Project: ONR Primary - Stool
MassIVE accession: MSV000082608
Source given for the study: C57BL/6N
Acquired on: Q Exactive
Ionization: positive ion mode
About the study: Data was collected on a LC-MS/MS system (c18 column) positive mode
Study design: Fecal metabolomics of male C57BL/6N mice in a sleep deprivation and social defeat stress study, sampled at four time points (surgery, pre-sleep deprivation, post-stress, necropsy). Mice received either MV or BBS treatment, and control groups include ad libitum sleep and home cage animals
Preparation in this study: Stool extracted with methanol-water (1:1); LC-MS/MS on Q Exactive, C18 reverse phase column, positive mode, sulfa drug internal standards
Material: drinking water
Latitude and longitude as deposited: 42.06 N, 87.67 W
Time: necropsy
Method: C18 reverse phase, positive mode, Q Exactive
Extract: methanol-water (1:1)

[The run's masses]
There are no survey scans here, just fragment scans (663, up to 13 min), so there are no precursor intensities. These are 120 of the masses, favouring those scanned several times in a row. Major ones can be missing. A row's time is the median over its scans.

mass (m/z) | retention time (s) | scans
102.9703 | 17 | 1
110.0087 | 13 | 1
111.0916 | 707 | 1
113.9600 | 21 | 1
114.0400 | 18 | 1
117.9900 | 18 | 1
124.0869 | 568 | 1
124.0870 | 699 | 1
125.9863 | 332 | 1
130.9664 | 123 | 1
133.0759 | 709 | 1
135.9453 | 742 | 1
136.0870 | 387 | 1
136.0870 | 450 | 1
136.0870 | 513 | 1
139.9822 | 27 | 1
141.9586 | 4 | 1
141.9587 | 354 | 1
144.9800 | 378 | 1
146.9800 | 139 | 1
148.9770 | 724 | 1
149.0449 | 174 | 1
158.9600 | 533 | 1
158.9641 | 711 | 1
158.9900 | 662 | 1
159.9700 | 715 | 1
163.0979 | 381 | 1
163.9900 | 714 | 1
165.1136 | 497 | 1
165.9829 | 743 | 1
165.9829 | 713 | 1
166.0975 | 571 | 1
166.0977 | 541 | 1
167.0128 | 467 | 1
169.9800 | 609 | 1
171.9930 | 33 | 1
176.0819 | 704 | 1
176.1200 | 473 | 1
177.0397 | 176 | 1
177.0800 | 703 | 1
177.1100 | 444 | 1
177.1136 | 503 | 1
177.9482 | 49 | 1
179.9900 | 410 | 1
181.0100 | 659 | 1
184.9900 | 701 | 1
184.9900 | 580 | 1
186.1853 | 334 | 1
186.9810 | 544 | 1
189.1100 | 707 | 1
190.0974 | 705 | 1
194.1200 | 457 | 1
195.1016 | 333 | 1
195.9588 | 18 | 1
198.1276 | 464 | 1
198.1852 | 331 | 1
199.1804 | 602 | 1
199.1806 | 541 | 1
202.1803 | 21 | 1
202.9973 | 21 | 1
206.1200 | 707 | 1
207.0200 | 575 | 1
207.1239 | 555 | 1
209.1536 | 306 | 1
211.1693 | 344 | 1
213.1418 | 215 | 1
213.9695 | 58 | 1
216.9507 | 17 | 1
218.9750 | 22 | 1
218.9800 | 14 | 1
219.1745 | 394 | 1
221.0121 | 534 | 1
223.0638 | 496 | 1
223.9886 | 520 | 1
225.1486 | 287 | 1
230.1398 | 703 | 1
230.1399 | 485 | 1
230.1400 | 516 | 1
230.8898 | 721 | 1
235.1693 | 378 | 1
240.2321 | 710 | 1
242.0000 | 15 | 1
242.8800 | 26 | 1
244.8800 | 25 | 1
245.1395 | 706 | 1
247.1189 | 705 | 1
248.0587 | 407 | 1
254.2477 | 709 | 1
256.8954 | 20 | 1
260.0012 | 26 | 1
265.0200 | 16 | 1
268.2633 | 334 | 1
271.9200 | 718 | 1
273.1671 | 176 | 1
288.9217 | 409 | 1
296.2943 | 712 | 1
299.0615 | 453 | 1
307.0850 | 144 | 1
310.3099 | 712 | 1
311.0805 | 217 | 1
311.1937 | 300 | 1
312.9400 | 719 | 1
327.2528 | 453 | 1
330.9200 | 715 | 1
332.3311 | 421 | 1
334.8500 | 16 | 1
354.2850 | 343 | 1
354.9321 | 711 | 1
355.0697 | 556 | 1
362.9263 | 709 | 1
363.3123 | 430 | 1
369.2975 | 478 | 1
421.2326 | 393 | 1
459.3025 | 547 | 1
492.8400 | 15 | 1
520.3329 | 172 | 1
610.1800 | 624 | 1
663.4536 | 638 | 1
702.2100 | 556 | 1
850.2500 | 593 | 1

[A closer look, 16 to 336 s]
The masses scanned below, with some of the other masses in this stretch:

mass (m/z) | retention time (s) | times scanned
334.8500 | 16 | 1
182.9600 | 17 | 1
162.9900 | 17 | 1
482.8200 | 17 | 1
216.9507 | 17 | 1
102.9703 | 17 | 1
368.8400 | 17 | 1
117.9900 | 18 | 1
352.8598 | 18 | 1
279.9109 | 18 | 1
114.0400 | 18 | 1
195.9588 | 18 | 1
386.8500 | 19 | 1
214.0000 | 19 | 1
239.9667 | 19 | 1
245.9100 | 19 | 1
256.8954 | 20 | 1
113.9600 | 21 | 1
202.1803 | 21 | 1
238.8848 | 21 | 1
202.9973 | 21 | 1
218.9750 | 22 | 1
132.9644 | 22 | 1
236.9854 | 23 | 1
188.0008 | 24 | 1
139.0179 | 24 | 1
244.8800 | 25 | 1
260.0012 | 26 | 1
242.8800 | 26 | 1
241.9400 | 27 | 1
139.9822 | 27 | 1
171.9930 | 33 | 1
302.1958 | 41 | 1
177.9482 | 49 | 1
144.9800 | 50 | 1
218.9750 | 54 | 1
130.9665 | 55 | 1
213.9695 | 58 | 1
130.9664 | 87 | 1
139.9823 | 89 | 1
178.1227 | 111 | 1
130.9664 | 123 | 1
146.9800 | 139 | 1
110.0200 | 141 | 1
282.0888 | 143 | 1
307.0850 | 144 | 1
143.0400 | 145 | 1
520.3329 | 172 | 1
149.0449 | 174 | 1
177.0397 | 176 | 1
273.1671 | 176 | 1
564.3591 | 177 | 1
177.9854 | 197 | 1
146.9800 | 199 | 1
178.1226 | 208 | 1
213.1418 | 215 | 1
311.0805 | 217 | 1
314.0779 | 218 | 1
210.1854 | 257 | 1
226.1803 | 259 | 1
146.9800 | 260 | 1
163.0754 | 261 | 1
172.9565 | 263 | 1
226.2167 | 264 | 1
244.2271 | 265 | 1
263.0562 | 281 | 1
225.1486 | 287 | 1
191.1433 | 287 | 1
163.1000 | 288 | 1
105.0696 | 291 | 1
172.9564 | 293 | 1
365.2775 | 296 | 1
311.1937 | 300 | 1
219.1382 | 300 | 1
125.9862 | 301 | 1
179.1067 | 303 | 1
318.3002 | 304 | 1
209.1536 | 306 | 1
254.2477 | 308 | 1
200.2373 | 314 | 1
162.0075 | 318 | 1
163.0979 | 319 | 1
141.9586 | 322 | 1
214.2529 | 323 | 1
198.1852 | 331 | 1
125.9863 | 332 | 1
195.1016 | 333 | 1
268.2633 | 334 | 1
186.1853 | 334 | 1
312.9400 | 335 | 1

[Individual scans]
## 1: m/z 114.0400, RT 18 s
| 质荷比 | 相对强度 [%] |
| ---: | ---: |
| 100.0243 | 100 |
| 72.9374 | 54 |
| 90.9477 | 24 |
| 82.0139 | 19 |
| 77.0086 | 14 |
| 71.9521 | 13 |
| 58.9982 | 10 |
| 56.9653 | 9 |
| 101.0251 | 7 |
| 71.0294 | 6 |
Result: Reads as magnesium adduct ion (MgC3H8NO2+).

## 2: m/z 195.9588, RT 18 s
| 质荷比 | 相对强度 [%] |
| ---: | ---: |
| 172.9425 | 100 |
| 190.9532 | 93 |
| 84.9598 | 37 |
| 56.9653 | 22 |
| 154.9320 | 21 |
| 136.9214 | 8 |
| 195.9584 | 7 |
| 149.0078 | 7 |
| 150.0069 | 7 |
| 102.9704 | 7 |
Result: Reads as inorganic or metal-containing ion.

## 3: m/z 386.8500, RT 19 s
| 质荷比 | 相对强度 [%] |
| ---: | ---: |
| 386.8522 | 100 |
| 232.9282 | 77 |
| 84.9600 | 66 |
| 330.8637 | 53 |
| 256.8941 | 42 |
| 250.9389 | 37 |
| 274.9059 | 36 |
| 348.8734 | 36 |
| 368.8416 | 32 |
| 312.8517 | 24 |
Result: Reads as inorganic or metal-containing ion.

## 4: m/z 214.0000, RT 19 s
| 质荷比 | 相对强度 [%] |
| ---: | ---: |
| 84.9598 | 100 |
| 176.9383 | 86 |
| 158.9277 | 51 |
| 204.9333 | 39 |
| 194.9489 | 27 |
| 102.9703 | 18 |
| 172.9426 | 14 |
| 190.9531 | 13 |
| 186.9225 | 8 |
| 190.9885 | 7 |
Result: Reads as inorganic or metal-containing ion.

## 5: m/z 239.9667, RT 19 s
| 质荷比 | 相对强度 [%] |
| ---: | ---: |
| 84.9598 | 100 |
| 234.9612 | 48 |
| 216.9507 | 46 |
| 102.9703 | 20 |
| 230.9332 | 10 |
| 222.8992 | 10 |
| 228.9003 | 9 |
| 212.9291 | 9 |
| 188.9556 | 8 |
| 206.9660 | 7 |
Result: Reads as inorganic or metal-containing ion.

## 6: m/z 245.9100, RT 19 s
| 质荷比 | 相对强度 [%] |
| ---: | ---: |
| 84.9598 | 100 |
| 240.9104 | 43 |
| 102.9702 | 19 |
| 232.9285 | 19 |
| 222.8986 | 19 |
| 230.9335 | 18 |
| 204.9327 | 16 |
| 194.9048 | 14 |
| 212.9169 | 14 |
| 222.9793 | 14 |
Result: Reads as inorganic or metal-containing ion.

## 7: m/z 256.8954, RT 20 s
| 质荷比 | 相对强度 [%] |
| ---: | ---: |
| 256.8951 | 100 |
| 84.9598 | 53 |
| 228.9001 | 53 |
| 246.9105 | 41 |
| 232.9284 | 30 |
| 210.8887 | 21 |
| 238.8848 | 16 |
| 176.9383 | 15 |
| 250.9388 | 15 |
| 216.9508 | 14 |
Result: Reads as inorganic or metal-containing ion.

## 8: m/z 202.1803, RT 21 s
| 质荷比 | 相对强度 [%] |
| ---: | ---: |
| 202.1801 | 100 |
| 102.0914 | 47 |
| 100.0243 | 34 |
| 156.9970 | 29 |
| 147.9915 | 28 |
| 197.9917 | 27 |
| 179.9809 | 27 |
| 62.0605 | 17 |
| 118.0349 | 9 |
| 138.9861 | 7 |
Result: [M+H]+ of C11H23NO2; a weak lead is 4-Hydroxy-1-(2-hydroxyethyl)-2,2,6,6-tetramethylpiperidine, CC1(C)CC(O)CC(C)(C)N1CCO or something close to it.

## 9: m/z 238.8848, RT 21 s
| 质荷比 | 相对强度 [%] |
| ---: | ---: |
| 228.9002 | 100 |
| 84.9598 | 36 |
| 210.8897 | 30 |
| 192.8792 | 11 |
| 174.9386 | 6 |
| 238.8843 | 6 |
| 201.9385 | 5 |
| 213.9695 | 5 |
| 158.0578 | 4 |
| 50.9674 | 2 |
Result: Reads as inorganic or metal-containing ion.

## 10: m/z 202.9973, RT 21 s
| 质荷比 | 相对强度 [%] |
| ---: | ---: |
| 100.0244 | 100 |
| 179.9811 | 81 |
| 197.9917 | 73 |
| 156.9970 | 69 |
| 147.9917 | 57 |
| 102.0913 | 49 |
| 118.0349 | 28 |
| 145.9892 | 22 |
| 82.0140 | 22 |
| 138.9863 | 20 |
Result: Not annotated.

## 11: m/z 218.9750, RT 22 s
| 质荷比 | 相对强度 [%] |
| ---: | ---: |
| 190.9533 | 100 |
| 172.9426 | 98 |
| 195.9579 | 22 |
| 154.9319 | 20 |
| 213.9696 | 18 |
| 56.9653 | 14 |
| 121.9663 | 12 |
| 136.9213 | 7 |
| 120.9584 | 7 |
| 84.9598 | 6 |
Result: Reads as inorganic or metal-containing ion.

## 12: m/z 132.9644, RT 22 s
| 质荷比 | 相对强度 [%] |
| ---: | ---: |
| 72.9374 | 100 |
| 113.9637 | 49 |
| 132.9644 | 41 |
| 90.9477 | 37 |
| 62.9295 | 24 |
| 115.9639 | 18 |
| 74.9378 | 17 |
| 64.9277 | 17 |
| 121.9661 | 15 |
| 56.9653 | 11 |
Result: Reads as inorganic or metal-containing ion.

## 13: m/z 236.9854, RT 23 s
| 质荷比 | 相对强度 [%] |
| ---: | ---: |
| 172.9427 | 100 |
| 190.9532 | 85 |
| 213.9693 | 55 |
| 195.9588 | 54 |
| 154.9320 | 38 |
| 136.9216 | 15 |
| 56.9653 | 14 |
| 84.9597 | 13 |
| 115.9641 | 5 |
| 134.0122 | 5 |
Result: Reads as inorganic or metal-containing ion.

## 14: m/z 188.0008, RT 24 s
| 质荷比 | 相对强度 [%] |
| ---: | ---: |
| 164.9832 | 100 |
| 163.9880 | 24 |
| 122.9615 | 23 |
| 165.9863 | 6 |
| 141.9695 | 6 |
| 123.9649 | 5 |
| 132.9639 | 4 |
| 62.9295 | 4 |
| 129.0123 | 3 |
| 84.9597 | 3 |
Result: Reads as inorganic or metal-containing ion.

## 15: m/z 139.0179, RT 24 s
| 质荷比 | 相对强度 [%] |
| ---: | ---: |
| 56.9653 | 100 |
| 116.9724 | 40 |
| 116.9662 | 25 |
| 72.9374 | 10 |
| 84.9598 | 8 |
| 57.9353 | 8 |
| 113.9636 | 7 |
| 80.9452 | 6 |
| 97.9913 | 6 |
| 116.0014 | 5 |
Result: Reads as inorganic or metal-containing ion.

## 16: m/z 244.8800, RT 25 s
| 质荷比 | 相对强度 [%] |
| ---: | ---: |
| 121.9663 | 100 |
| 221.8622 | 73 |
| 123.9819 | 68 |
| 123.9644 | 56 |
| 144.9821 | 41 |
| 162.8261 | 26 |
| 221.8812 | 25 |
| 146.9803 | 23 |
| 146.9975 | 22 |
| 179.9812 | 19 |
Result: Reads as inorganic or metal-containing ion.

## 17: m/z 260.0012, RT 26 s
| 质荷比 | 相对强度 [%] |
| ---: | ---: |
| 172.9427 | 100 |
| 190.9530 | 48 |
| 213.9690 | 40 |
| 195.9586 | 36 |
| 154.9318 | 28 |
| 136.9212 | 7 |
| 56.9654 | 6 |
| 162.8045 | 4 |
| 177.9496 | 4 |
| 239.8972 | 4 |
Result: Reads as inorganic or metal-containing ion.

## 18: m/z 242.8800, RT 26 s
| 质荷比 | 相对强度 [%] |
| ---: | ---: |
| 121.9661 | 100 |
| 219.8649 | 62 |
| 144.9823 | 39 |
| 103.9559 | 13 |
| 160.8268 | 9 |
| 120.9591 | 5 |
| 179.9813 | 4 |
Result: Reads as inorganic or metal-containing ion.

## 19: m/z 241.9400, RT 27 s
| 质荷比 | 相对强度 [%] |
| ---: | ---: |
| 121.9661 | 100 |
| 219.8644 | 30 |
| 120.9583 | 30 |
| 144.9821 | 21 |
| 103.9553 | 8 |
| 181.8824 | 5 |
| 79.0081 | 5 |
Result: Reads as inorganic or metal-containing ion.

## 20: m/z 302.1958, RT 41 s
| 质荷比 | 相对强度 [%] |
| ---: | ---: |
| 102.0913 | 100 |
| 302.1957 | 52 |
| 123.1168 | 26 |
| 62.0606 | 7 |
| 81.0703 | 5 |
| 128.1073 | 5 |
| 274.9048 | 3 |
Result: Tentatively CC1(C)CC(OC(=O)CCC(=O)O)CC(C)(C)N1CCO (C15H27NO5, [M+H]+).
Ranked candidates for C15H27NO5 [M+H]+: CC1(C)CC(OC(=O)CCC(=O)O)CC(C)(C)N1CCO: 0.65 | CC1(C)CC(O)CC(C)(C)N1CCOC(=O)CCC(=O)O: 0.05 | CCON1C(C)(C)CC(OC(=O)CCC(=O)O)CC1(C)C: 0.04 | CC(O)N1C(C)(C)CC(OC(=O)CCC(=O)O)CC1(C)C: 0.03 | other: 0.23
Peaks: 62.0606 = C2H8NO+ | 81.0703 = C6H9+ | 102.0913 = C5H12NO+ | 123.1168 = C9H15+ | 128.1073 = C7H14NO+ | 302.1957 = C15H28NO5+ (precursor)

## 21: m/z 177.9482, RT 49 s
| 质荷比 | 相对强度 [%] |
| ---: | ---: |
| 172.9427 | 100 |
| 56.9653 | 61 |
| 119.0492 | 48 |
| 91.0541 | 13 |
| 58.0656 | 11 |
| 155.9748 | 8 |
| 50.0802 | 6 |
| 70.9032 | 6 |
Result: Unassigned.

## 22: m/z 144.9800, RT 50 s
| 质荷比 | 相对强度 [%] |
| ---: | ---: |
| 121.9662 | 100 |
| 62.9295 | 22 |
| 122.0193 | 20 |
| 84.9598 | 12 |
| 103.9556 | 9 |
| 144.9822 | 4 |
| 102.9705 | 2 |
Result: Reads as inorganic or metal-containing ion.

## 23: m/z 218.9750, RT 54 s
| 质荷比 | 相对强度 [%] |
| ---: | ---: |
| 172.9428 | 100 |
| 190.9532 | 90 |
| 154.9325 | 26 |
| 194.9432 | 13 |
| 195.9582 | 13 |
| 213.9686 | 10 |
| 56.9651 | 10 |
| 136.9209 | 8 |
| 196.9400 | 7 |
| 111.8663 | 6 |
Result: Reads as inorganic or metal-containing ion.

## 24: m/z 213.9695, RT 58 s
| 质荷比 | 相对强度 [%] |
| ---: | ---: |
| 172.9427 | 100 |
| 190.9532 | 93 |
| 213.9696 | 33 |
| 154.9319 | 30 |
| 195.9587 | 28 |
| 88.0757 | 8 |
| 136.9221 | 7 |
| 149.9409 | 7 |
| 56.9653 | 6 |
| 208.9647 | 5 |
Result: Reads as inorganic or metal-containing ion.

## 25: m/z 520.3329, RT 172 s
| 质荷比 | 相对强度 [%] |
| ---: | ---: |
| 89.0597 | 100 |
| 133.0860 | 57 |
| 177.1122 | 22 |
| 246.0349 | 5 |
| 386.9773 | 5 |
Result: Likely undecaethylene glycol, OCCOCCOCCOCCOCCOCCOCCOCCOCCOCCOCCO (C22H46O12, [M+NH4]+).
Ranked candidates for C22H46O12 [M+NH4]+: undecaethylene glycol, OCCOCCOCCOCCOCCOCCOCCOCCOCCOCCOCCO: 0.89 | other: 0.11
Peaks: 89.0597 = C4H9O2+ | 133.0860 = C6H13O3+ | 177.1122 = C8H17O4+

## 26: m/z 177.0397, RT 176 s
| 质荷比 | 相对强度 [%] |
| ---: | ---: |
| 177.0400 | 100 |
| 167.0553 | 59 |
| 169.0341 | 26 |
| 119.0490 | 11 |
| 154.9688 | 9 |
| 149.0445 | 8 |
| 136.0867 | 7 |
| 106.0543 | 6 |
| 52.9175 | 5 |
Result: Reads as siloxane background ion.

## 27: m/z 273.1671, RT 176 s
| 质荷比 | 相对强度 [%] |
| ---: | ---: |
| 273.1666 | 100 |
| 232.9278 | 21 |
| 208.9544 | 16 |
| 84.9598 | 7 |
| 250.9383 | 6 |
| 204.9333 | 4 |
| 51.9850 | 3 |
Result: Reads as inorganic or metal-containing ion.

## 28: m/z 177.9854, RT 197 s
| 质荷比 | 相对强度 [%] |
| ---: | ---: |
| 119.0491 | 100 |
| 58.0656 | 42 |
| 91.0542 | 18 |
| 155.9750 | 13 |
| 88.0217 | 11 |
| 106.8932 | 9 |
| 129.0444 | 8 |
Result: Unknown.

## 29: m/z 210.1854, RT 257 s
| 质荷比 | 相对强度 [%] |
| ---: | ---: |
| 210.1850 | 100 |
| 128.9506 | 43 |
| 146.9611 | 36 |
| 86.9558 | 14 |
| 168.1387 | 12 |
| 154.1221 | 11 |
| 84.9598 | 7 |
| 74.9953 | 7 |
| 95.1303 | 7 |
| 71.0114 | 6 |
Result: Ion formula probably C13H24NO+. This scan alone may not settle the call.

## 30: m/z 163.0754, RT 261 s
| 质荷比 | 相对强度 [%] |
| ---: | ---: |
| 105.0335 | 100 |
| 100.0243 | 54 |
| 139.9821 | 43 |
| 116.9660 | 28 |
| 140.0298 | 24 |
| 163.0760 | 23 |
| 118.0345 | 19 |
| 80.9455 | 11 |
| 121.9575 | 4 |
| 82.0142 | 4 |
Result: Ion formula C10H11O2+; adduct and structure open. Much of the strong signal is not assigned to this ion.

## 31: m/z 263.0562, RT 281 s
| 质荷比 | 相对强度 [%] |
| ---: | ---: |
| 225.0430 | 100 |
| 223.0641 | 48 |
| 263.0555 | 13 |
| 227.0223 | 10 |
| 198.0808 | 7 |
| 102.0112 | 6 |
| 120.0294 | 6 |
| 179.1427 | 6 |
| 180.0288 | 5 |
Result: Reads as siloxane background ion.

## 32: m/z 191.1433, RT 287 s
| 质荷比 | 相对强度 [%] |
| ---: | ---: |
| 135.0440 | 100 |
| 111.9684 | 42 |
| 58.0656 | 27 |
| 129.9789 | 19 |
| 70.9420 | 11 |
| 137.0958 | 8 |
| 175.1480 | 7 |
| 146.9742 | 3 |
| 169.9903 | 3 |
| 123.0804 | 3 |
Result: Ion formula probably C13H19O+. This scan alone may not settle the call. Much of the strong signal is not assigned to this ion.

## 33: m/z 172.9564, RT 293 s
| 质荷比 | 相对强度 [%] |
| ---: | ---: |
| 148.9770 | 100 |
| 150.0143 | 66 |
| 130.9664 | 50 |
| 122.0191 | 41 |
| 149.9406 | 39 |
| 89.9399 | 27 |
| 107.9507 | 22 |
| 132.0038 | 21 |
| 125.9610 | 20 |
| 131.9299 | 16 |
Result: Reads as inorganic or metal-containing ion.

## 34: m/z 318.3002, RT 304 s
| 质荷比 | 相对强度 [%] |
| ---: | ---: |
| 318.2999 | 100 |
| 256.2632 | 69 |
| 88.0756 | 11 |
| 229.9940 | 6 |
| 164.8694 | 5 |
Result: Ion C18H40NO3+, likely [M+H]+ of C18H39NO3; structure open. Likely class: Organonitrogen compounds.
Peaks: 88.0756 = C4H10NO+ | 256.2632 = C16H34NO+ | 318.2999 = C18H40NO3+ (precursor)

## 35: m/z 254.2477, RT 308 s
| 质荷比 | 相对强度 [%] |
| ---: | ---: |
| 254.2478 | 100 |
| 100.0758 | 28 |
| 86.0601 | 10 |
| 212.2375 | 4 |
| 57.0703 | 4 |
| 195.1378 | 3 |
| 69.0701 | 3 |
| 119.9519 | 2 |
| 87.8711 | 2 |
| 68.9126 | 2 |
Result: Ion C16H32NO+, likely [M+H]+ of C16H31NO; structure open.
Ranked candidates: N-tetradec-1-enylacetamide, CCCCCCCCCCCCC=CNC(C)=O as [M+H]+: 0.40 | N-(3-hydroxytetradecan-2-yl)acetamide, CCCCCCCCCCCC(O)C(C)NC(C)=O as [M+H-H2O]+: 0.03 | other: 0.57
Peaks: 57.0703 = C4H9+ | 69.0701 = C5H9+ | 86.0601 = C4H8NO+ | 100.0758 = C5H10NO+ | 212.2375 = C14H30N+ | 254.2478 = C16H32NO+ (precursor)

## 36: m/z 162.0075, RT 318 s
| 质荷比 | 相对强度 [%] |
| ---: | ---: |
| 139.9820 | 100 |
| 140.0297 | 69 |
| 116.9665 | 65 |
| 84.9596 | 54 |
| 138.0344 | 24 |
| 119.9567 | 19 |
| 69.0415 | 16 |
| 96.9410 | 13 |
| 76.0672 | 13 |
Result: Reads as inorganic or metal-containing ion.

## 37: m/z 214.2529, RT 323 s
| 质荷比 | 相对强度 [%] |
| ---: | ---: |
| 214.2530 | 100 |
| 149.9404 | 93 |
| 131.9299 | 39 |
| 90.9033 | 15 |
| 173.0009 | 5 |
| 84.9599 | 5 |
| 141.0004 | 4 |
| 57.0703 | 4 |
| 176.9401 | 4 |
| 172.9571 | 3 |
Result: Ion formula probably C14H32N+. Much of the strong signal is not assigned to this ion.

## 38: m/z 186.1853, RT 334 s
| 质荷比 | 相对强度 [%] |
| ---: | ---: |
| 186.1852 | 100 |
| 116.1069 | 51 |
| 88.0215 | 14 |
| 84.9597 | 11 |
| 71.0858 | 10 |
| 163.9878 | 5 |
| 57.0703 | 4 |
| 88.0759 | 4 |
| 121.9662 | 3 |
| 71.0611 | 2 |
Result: Ion C11H24NO+, likely [M+H]+ of C11H23NO; structure open. This scan alone may not settle the call.
Ranked candidates for C11H23NO [M+H]+: CCC(C)CNC(=O)C(C)C(C)C (in silico): 0.11 | N-[(2S)-2-methylbutyl]hexanamide, CCCCCC(=O)NCC(C)CC: 0.07 | 3-methyl-N-(2-methylbutyl)pentanamide, CCC(C)CNC(=O)CC(C)CC: 0.07 | N-pentylhexanamide, CCCCCNC(=O)CCCCC: 0.06 | other: 0.69
Peaks: 57.0703 = C4H9+ | 71.0858 = C5H11+ | 88.0759 = C4H10NO+ | 116.1069 = C6H14NO+ | 186.1852 = C11H24NO+ (precursor)

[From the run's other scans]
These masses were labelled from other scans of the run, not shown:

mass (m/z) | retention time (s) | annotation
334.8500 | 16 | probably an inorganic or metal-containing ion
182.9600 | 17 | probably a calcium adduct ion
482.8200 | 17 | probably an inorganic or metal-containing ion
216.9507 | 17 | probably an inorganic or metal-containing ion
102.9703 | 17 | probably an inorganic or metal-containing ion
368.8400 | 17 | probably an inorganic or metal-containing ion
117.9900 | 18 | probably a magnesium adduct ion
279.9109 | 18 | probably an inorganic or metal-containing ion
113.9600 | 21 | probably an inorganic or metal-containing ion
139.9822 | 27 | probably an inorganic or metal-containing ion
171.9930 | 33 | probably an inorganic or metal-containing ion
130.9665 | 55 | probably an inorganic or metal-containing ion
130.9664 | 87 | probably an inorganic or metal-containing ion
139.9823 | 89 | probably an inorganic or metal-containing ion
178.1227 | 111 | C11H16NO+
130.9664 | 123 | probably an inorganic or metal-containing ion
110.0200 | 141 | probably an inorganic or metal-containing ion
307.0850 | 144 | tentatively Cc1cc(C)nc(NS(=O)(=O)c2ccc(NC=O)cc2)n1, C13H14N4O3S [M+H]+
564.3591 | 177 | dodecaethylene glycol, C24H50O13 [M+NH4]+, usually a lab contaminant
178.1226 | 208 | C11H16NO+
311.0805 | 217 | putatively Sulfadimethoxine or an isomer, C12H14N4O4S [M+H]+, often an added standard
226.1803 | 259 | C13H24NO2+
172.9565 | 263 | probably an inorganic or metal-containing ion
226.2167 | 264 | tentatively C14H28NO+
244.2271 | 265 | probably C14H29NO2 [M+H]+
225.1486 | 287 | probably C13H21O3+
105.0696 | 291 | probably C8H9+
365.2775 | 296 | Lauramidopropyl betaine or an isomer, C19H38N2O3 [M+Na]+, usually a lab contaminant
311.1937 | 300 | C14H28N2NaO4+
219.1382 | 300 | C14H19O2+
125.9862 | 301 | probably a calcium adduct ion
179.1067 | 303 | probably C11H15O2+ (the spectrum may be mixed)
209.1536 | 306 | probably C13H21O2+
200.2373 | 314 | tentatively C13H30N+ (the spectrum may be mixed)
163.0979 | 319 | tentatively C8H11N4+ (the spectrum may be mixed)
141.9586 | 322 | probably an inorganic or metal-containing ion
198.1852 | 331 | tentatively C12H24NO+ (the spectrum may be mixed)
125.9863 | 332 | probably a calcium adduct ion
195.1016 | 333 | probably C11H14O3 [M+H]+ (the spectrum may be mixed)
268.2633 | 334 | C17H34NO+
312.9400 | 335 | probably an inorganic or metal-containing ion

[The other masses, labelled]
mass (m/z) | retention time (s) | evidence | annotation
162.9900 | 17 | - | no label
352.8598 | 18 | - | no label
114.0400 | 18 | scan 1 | probably a magnesium adduct ion
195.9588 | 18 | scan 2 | probably an inorganic or metal-containing ion
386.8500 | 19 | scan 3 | probably an inorganic or metal-containing ion
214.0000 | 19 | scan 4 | probably an inorganic or metal-containing ion
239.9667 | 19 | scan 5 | probably an inorganic or metal-containing ion
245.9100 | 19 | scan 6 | probably an inorganic or metal-containing ion
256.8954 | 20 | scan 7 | probably an inorganic or metal-containing ion
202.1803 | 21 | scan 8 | tentatively 4-Hydroxy-1-(2-hydroxyethyl)-2,2,6,6-tetramethylpiperidine or an isomer, C11H23NO2 [M+H]+, usually a lab contaminant
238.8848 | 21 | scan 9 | probably an inorganic or metal-containing ion
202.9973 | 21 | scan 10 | no label
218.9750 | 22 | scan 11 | probably an inorganic or metal-containing ion
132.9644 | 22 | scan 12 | probably an inorganic or metal-containing ion
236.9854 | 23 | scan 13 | probably an inorganic or metal-containing ion
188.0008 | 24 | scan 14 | probably an inorganic or metal-containing ion
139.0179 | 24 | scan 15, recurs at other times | probably an inorganic or metal-containing ion (perhaps background, or a peak's tail)
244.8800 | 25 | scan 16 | probably an inorganic or metal-containing ion
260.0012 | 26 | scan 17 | probably an inorganic or metal-containing ion
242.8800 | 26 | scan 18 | probably an inorganic or metal-containing ion
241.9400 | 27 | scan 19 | probably an inorganic or metal-containing ion
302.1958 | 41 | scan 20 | tentatively CC1(C)CC(OC(=O)CCC(=O)O)CC(C)(C)N1CCO, C15H27NO5 [M+H]+, usually a lab contaminant
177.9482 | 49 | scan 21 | no label
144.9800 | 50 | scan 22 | probably an inorganic or metal-containing ion
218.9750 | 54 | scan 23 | probably an inorganic or metal-containing ion
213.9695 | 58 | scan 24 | probably an inorganic or metal-containing ion
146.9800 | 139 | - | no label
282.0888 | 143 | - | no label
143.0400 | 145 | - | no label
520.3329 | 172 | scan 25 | likely undecaethylene glycol, C22H46O12 [M+NH4]+, usually a lab contaminant
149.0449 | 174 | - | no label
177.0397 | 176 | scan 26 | probably a siloxane background ion
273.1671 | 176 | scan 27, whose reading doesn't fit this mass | no label
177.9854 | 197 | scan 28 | no label
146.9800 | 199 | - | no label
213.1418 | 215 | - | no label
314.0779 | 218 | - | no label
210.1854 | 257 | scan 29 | tentatively C13H24NO+
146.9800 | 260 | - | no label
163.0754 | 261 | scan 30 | probably C10H11O2+ (the spectrum may be mixed)
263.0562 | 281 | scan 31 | probably a siloxane background ion
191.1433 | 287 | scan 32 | tentatively C13H19O+ (the spectrum may be mixed)
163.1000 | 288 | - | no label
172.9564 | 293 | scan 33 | probably an inorganic or metal-containing ion
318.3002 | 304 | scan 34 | probably C18H39NO3 [M+H]+
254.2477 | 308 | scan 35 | probably C16H31NO [M+H]+
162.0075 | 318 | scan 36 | probably an inorganic or metal-containing ion
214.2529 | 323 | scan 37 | tentatively C14H32N+ (the spectrum may be mixed)
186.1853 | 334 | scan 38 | probably C11H23NO [M+H]+